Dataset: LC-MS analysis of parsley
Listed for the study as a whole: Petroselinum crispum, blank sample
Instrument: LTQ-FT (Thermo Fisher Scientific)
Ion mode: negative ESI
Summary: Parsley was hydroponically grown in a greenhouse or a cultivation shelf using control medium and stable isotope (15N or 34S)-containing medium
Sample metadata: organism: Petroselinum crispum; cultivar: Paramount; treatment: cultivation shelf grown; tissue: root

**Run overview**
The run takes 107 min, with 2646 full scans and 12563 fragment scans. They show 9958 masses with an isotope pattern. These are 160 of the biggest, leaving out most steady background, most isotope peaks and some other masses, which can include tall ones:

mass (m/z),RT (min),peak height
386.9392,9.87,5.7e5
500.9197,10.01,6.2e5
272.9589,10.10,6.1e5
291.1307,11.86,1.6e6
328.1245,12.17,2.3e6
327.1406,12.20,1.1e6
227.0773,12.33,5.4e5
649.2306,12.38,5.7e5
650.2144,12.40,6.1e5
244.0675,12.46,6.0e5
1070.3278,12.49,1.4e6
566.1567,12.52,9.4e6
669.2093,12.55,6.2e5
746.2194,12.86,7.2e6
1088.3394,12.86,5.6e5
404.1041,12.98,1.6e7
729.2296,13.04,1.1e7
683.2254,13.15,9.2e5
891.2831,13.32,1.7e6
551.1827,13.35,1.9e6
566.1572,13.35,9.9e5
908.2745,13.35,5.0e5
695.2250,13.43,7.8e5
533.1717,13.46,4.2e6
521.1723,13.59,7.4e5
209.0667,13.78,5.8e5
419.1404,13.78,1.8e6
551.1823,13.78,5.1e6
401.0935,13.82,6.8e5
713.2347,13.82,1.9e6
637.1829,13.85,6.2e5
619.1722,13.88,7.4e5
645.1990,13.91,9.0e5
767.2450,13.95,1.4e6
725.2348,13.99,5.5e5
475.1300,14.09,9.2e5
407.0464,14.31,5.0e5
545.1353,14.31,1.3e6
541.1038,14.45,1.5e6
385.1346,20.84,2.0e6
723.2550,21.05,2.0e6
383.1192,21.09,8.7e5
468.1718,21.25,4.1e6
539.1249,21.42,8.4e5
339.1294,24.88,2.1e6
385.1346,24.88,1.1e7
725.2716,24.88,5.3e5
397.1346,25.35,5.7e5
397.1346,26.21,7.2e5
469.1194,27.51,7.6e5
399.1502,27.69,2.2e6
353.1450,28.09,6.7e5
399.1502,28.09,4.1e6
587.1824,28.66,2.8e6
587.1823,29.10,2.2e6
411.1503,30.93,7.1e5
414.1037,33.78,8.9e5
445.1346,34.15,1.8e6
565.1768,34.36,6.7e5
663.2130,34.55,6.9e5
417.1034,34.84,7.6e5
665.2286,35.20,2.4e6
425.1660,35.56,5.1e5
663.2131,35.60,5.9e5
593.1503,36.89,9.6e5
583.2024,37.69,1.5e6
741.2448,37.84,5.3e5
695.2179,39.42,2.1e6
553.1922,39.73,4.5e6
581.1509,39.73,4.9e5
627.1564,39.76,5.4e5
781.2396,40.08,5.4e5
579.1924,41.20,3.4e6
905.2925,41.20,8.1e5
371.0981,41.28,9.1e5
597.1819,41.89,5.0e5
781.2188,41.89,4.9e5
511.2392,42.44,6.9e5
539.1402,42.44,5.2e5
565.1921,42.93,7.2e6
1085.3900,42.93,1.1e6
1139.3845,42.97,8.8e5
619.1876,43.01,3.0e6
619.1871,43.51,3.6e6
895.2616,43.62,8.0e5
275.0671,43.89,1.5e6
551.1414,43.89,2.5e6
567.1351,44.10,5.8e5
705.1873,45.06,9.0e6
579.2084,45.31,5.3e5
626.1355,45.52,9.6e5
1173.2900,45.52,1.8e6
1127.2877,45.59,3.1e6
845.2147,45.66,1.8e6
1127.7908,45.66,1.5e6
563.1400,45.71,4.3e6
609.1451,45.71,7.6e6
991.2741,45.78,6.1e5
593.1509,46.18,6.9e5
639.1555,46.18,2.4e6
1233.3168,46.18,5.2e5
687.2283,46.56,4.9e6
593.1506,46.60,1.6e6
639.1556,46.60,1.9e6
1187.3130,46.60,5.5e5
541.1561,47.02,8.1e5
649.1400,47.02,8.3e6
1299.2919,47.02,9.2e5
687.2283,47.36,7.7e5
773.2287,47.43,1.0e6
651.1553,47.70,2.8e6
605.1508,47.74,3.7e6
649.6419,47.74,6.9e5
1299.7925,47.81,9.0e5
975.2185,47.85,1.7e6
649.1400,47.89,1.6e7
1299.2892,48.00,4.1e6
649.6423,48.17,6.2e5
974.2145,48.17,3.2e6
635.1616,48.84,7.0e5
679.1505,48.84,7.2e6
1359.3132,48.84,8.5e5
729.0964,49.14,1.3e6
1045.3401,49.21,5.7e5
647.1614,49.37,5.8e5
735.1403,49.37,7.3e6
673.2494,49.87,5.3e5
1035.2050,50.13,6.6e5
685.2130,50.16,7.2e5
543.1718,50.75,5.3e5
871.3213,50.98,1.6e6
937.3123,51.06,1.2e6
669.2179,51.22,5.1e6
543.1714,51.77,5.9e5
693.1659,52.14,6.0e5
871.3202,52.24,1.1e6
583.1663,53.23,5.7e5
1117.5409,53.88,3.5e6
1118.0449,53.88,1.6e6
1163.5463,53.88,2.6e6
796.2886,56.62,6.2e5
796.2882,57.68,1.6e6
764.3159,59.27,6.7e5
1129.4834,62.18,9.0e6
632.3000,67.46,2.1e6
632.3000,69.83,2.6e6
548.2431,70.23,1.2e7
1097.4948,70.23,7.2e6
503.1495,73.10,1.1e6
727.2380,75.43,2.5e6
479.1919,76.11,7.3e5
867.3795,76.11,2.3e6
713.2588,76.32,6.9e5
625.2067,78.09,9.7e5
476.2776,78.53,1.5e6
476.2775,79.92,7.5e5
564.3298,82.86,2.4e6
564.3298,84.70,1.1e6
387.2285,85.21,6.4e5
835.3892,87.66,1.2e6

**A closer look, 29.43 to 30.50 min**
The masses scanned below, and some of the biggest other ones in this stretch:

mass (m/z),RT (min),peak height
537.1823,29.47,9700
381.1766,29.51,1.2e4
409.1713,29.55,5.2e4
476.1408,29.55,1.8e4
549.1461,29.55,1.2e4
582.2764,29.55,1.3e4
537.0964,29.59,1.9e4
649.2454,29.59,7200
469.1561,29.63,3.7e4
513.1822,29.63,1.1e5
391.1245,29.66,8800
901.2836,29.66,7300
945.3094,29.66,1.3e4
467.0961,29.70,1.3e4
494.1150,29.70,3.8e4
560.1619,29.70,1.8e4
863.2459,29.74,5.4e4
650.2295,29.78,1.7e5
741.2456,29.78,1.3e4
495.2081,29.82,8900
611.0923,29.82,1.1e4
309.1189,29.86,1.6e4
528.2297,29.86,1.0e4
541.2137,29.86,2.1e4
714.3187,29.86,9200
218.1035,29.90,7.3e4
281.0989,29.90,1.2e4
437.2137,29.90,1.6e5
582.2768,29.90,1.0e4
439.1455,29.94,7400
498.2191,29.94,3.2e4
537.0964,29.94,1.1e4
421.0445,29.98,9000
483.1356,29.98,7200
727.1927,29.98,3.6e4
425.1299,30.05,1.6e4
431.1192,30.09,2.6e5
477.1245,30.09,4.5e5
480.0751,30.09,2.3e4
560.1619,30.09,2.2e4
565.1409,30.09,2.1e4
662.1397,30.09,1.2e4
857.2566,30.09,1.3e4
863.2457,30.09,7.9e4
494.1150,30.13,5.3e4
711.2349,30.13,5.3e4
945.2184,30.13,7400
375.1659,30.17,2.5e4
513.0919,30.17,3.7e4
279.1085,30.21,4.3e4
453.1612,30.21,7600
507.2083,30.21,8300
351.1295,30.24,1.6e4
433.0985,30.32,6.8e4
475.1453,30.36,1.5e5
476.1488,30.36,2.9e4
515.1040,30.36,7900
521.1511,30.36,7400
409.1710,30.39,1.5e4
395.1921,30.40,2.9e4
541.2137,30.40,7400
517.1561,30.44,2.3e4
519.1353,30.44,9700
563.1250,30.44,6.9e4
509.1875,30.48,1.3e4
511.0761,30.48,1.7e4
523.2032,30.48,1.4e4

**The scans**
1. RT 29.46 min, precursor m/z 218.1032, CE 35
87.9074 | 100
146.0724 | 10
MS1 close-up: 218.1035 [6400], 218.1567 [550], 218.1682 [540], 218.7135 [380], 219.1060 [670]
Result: Ion formula probably C9H16NO5-. Some main peaks are unassigned, so the spectrum may be mixed.

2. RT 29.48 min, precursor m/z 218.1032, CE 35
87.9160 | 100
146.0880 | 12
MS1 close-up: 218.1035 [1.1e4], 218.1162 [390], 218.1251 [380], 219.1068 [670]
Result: Ion formula probably C9H16NO5-. Some main peaks are unassigned, so the spectrum may be mixed.

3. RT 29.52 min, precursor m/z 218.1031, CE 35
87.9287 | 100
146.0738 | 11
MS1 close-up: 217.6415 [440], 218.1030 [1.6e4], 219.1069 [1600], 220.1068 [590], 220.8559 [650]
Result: Ion formula probably C9H16NO5-. Some main peaks are unassigned, so the spectrum may be mixed.

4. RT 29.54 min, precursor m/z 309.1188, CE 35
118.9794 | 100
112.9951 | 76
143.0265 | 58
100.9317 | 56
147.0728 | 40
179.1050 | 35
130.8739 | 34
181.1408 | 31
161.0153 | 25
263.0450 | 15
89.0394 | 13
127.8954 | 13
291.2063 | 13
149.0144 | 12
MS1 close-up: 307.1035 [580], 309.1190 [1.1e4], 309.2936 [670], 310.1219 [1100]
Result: Ion formula C12H21O9-; adduct and structure open. A better scan would help confirm this. Some main peaks are unassigned, so the spectrum may be mixed.

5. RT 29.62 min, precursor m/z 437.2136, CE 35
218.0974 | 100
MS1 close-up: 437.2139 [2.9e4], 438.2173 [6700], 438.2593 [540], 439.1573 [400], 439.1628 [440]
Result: Tentative formulas, best first: C18H33N2O10-, score 0.48.

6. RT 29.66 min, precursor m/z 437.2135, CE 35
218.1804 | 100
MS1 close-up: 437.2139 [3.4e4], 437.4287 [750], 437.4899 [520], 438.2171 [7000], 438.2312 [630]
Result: Ion formula probably C18H33N2O10-. This ion alone may not settle the call.

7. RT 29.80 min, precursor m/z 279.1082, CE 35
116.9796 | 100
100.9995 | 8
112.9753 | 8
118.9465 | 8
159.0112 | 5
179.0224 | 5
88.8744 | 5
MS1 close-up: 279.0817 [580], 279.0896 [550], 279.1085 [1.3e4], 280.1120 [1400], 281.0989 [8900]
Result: Ion formula C11H19O8-; adduct and structure open. A better scan would help confirm this. Some main peaks are unassigned, so the spectrum may be mixed.

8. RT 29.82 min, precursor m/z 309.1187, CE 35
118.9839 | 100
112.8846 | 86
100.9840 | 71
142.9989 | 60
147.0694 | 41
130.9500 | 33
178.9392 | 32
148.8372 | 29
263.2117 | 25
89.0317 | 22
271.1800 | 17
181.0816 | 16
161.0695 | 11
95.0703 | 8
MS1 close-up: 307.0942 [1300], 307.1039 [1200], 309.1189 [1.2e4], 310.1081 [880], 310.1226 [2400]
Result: Ion formula C12H21O9-; adduct and structure open. A better scan would help confirm this. Some main peaks are unassigned, so the spectrum may be mixed.

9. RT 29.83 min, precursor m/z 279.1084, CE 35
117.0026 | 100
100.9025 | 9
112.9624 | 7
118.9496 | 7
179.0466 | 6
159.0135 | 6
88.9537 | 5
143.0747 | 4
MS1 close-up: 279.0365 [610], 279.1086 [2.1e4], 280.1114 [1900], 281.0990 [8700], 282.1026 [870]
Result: Ion formula C11H19O8-; adduct and structure open. A better scan would help confirm this. Some main peaks are unassigned, so the spectrum may be mixed.

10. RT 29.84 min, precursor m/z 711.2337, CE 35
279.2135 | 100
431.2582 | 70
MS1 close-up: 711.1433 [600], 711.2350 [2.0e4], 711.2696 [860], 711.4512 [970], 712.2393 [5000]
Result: Tentative formulas, best first: C23H44N4O19P-, score 0.64.

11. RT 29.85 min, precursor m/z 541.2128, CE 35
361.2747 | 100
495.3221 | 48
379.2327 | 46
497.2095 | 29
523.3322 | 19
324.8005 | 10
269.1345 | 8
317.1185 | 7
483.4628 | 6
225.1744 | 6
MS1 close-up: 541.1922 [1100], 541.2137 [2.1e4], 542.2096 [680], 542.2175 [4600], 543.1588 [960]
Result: Ion formula probably C22H37O15-. A better scan would help confirm this. Some main peaks are unassigned, so the spectrum may be mixed.

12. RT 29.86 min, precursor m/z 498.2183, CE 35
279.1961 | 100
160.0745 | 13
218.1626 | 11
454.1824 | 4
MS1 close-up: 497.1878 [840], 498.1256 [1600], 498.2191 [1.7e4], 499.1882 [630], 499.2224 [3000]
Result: Not annotated.

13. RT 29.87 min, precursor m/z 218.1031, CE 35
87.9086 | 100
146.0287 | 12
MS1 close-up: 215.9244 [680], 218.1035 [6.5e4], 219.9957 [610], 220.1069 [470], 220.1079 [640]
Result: Ion formula probably C9H16NO5-. Some main peaks are unassigned, so the spectrum may be mixed.

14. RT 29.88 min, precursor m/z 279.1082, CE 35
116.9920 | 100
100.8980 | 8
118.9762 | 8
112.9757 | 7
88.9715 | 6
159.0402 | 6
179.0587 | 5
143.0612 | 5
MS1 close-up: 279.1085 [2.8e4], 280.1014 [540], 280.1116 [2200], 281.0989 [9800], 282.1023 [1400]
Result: Ion formula C11H19O8-; adduct and structure open. A better scan would help confirm this. Some main peaks are unassigned, so the spectrum may be mixed.

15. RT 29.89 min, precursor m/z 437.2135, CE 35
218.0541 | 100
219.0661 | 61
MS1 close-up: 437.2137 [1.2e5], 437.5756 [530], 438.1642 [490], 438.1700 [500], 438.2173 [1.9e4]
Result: Ion formula probably C18H33N2O10-. This ion alone may not settle the call. Estimated probability 0.65.
Peak assignments: 219.0661 C12H11O4- | 218.0541 C7H10N2O6-•

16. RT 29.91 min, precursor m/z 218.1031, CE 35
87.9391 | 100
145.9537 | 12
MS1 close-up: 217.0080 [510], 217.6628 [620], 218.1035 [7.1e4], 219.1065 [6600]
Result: Ion formula probably C9H16NO5-. Some main peaks are unassigned, so the spectrum may be mixed.

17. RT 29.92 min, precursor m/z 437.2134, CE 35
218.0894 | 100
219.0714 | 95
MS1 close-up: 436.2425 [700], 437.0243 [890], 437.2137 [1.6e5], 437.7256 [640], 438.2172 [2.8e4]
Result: Ion formula probably C18H33N2O10-. This ion alone may not settle the call.

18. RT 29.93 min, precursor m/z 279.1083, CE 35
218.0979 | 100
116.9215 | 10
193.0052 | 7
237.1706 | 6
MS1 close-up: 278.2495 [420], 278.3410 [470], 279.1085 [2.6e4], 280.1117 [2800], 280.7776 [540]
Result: Ion formula C11H19O8-; adduct and structure open. A better scan would help confirm this. Some main peaks are unassigned, so the spectrum may be mixed.

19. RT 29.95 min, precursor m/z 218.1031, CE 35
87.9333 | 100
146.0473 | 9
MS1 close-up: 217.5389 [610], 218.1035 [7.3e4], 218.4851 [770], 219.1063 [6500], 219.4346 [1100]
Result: Ion formula probably C9H16NO5-. Some main peaks are unassigned, so the spectrum may be mixed.

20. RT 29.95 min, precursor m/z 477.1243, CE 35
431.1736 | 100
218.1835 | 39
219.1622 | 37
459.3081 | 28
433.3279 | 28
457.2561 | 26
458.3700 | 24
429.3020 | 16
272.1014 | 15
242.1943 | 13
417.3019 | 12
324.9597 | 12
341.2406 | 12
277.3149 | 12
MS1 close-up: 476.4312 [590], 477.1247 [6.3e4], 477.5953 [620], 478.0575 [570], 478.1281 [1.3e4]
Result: Ion formula probably C19H25O14-. This ion alone may not settle the call. Some main peaks are unassigned, so the spectrum may be mixed.

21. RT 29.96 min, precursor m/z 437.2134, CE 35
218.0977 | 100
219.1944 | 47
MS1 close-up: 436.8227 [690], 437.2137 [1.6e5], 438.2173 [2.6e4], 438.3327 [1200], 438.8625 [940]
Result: Ion formula probably C18H33N2O10-. This ion alone may not settle the call. Estimated probability 0.63.
Peak assignments: 218.0977 C16H12N-

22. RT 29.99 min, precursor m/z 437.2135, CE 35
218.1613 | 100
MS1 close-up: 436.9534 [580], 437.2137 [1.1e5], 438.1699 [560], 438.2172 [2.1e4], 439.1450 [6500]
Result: Ion formula probably C18H33N2O10-. This ion alone may not settle the call. Some main peaks are unassigned, so the spectrum may be mixed.

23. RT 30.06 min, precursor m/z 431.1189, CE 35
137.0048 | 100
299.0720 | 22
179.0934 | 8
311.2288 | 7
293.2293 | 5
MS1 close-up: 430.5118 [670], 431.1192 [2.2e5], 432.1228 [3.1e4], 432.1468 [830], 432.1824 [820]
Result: Appears at about the same time as scan 20, and together they fit one molecule, C18H24O12, as [M+HCOO]- there and [M-H]- here. So this ion is probably C18H23O12-.

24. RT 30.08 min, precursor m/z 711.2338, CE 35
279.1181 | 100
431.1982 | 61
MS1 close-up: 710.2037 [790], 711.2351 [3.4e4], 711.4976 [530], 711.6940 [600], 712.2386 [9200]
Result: Tentative formulas, best first: C42H35N2O9-, score 0.20.

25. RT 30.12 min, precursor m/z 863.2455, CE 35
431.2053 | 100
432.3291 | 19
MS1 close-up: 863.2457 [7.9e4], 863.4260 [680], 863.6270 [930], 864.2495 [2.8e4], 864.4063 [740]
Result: Ion formula C36H47O24-; adduct and structure open. This ion alone may not settle the call.

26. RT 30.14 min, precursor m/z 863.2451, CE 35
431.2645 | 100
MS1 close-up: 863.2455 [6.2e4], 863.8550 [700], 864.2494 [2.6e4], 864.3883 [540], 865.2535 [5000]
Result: Likely formula C18H24O12 ([2M-H]-, ion C36H47O24-). This ion alone may not settle the call. Estimated probability 0.90.
Peak assignments: 431.2645 C22H39O8-

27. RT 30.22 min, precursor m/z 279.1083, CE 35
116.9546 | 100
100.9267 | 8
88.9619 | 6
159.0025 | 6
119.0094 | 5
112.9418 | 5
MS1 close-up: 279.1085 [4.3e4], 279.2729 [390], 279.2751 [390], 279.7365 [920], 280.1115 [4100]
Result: Ion formula C11H19O8-; adduct and structure open. A better scan would help confirm this. Some main peaks are unassigned, so the spectrum may be mixed.

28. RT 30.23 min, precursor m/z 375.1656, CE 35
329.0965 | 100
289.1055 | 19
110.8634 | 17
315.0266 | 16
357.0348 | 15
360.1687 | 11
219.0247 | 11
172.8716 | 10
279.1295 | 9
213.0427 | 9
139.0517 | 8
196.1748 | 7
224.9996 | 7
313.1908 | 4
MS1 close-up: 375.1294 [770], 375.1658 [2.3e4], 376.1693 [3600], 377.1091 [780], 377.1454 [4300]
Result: Ion formula probably C17H27O9-. A better scan would help confirm this. Some main peaks are unassigned, so the spectrum may be mixed.

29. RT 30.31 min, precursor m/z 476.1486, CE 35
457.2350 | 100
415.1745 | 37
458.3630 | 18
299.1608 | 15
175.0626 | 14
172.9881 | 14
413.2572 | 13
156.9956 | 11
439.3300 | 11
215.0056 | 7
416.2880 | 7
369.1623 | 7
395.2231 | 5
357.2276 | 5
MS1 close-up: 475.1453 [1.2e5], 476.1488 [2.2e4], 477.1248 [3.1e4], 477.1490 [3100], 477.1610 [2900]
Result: Ion formula probably C20H27O13-. What was isolated is the M+1 isotope of that ion.

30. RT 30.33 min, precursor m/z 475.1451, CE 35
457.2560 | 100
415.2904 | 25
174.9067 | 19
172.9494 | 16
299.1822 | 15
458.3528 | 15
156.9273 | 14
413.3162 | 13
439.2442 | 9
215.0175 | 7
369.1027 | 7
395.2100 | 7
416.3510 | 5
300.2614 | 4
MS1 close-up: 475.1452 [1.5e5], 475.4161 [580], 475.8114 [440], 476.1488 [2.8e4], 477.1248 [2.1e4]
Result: Ion formula C20H27O13-; adduct and structure open. A better scan would help confirm this. Some main peaks are unassigned, so the spectrum may be mixed.

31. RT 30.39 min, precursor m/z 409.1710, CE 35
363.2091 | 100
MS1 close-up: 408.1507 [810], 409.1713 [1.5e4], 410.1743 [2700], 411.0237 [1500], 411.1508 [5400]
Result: Ion formula probably C17H29O11-. A better scan would help confirm this. Some main peaks are unassigned, so the spectrum may be mixed.

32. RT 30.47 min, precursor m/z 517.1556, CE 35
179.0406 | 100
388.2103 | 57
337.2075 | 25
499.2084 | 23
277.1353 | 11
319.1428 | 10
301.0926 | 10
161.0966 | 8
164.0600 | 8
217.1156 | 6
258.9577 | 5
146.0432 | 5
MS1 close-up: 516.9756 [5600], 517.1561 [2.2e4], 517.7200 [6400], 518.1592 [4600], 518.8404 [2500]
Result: Ion formula probably C22H29O14-. A better scan would help confirm this. The spectrum may be mixed.

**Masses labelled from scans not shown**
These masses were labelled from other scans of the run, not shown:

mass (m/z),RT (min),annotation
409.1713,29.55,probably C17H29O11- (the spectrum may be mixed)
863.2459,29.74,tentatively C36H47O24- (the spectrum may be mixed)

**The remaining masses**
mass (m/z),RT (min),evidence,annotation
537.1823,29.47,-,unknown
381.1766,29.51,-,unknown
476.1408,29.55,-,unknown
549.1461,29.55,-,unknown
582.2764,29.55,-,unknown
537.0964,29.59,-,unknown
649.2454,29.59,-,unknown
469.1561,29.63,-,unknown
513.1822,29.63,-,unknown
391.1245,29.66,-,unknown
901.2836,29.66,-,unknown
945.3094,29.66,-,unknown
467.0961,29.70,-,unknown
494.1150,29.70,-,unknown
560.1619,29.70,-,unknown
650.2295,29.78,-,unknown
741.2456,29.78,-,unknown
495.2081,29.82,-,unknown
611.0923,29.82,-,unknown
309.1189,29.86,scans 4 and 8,probably C12H21O9- (the spectrum may be mixed)
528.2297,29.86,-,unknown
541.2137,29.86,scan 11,tentatively C22H37O15- (the spectrum may be mixed)
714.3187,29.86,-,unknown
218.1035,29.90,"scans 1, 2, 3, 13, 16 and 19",tentatively C9H16NO5- (the spectrum may be mixed)
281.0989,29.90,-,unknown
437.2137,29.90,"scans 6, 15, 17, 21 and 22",tentatively C18H33N2O10-
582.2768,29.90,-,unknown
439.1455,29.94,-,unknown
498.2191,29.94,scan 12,unknown
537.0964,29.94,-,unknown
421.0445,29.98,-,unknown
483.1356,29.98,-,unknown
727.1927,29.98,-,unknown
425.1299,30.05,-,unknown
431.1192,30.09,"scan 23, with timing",probably [M-H]- of the molecule that gives 477.1245 (tentatively C18H24O12)
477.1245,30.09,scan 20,"tentatively C19H25O14- (the spectrum may be mixed), which with 431.1192 and 494.1150 fits [M+HCOO]- of C18H24O12"
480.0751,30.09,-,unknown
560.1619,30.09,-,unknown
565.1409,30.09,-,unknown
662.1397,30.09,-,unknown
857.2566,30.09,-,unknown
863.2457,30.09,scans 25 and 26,probably C18H24O12 [2M-H]-
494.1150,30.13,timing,probably [M+NO3]- of the molecule that gives 477.1245 (tentatively C18H24O12)
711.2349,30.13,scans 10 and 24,unknown
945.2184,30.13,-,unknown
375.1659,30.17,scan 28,tentatively C17H27O9- (the spectrum may be mixed)
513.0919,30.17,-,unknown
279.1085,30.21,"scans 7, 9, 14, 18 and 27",probably C11H19O8- (the spectrum may be mixed)
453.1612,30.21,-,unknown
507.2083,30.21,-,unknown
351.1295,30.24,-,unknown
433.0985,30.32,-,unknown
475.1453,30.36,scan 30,probably C20H27O13- (the spectrum may be mixed)
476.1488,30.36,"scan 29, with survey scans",probably an isotope peak of 475.1453
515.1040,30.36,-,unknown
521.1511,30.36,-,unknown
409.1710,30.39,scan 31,tentatively C17H29O11- (the spectrum may be mixed)
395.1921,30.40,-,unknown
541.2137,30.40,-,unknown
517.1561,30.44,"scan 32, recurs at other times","tentatively C22H29O14- (the spectrum may be mixed) (perhaps background, or a peak's tail)"
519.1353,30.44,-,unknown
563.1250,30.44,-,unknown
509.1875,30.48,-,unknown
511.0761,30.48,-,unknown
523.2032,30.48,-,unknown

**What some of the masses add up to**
- At 30.09 min, 3 masses probably come from one molecule, C18H24O12: 477.1245 [M+HCOO]-, 431.1192 [M-H]- and 494.1150 [M+NO3]-.